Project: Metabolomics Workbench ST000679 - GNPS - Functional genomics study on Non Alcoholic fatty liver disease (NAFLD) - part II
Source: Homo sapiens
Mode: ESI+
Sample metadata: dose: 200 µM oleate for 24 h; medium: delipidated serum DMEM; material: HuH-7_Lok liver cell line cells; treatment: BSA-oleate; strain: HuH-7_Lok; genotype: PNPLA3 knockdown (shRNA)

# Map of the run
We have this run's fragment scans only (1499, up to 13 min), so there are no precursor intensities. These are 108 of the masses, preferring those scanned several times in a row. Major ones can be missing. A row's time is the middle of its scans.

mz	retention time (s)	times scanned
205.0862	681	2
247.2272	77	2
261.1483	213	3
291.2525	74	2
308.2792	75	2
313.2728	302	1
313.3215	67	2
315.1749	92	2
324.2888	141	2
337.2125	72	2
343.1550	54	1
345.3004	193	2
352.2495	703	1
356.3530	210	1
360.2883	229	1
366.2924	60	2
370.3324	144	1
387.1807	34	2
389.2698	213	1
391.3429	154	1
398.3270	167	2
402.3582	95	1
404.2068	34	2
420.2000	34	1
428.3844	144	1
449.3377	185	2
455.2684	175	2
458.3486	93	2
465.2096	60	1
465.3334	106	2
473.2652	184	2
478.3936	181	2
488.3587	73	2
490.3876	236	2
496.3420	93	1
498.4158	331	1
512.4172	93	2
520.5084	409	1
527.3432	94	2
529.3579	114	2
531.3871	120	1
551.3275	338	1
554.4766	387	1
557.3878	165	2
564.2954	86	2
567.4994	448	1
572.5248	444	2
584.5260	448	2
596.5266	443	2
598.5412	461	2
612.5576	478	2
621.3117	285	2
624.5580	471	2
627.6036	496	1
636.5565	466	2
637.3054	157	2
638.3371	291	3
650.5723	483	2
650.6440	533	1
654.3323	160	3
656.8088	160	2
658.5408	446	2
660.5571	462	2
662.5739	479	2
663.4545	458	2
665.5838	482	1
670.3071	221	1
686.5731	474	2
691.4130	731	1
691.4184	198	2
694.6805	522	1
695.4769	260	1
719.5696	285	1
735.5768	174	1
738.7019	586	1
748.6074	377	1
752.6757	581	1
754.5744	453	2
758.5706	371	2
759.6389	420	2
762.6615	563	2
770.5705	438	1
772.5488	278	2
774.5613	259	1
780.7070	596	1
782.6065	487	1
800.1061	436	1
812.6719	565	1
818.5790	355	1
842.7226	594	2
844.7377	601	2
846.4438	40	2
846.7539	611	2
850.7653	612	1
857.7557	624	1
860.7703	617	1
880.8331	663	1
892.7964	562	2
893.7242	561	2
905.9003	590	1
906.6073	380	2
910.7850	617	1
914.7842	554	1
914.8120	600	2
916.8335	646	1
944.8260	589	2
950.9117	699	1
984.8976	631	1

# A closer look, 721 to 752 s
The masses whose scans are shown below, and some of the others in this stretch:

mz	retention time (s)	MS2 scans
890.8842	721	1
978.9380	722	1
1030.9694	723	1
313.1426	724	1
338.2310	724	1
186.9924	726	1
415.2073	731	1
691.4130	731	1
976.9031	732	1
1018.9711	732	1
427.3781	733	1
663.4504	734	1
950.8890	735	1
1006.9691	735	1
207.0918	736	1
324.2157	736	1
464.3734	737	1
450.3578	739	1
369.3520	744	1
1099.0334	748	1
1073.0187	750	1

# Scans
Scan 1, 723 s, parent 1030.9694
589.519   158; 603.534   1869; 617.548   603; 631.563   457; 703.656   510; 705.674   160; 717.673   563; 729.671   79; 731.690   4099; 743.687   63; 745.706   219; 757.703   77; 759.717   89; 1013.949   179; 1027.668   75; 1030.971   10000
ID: Ion C66H128NO6+, likely [M+NH4]+ of C66H124O6; structure open. Estimated probability 0.97.
Peak assignments: m/z 1030.971 C66H128NO6+ (precursor); m/z 1013.949 C66H125O6+ (NH3 lost); m/z 745.706 C49H93O4+; m/z 731.690 C48H91O4+; m/z 717.673 C47H89O4+; m/z 631.563 C41H75O4+; m/z 617.548 C40H73O4+; m/z 603.534 C39H71O4+

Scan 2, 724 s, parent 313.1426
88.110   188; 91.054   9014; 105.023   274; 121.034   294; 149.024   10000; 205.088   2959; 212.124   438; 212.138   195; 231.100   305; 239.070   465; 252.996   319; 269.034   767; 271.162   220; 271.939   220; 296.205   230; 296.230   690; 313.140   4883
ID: Ion formula probably C19H21O4+. This spectrum alone may not be enough to confirm it. Estimated probability 0.61.
Ranked candidates for C19H20O4 [M+H]+: Benzyl butyl phthalate, CCCCOC(=O)c1ccccc1C(=O)OCc1ccccc1, p=0.48; something else, p=0.52
Peak assignments: m/z 239.070 C15H11O3+ (C4H10O lost); m/z 149.024 C8H5O3+ (C11H16O lost); m/z 91.054 C7H7+

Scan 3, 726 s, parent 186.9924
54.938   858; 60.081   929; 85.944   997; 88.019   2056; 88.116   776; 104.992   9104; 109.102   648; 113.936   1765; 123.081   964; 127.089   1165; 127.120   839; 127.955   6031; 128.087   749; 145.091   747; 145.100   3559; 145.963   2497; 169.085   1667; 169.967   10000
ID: Mass differences fit NH3 to 169.967.

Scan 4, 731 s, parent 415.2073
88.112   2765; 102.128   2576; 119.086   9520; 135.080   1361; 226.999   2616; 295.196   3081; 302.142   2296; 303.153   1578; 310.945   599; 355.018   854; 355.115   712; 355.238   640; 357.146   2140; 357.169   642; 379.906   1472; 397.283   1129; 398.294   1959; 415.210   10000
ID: Low-mass fragments fit 119.086 C9H11+, 102.128 C6H16N+, 88.112 C5H14N+.

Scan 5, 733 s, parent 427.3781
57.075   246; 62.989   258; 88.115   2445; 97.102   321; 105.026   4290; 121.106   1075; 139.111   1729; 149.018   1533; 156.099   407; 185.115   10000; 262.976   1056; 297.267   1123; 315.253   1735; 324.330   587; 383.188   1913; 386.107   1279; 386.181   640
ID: Ion formula probably C26H51O4+.

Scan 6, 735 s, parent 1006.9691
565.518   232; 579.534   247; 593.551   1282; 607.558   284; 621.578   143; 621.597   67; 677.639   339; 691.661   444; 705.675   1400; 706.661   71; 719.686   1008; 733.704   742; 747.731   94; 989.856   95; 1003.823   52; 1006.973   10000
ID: The ion is C64H128NO6+. Estimated probability 0.94.
Peak assignments: m/z 1006.973 C64H128NO6+ (precursor); m/z 733.704 C48H93O4+; m/z 705.675 C46H89O4+; m/z 691.661 C45H87O4+; m/z 593.551 C38H73O4+; m/z 579.534 C37H71O4+; m/z 565.518 C36H69O4+

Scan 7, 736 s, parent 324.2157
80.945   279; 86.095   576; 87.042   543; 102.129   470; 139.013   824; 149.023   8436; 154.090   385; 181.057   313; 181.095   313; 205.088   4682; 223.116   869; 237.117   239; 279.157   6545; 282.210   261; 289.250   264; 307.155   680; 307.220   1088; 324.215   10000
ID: Mass differences fit C2H7N to 279.157. Low-mass fragments fit 102.129 C6H16N+.

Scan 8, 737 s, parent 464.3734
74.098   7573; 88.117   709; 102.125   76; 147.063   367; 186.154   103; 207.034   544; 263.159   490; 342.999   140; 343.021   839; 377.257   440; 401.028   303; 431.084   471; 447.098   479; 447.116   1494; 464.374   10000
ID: Low-mass fragments fit 74.098 C4H12N+. Formula candidates: C28H50NO4+ 0.12.

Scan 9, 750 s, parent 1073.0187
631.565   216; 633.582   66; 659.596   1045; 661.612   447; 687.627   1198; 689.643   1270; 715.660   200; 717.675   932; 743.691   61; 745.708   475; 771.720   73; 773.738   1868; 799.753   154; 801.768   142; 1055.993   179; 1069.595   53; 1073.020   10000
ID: Ion formula probably C69H134NO6+.
Peak assignments: m/z 1073.020 C69H134NO6+ (precursor); m/z 1055.993 C69H131O6+ (NH3 lost); m/z 801.768 C53H101O4+; m/z 799.753 C53H99O4+; m/z 773.738 C51H97O4+; m/z 745.708 C49H93O4+; m/z 717.675 C47H89O4+; m/z 715.660 C47H87O4+; m/z 689.643 C45H85O4+; m/z 687.627 C45H83O4+; m/z 661.612 C43H81O4+; m/z 659.596 C43H79O4+; m/z 631.565 C41H75O4+

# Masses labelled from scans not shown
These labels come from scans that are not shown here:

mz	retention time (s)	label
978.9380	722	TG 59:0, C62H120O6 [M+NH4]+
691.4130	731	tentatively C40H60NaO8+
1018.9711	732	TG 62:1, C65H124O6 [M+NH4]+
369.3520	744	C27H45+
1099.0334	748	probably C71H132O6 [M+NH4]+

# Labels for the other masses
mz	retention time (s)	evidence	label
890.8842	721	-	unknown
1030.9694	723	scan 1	probably C66H124O6 [M+NH4]+
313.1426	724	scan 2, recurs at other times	tentatively C19H21O4+ (perhaps background, or a peak's tail)
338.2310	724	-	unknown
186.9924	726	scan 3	unknown
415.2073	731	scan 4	unknown
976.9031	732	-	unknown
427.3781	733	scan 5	tentatively C26H51O4+
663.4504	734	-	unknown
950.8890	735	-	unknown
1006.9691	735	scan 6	C64H128NO6+
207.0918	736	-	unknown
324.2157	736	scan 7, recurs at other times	unknown (perhaps background, or a peak's tail)
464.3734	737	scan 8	unknown
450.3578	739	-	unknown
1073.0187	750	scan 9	tentatively C69H134NO6+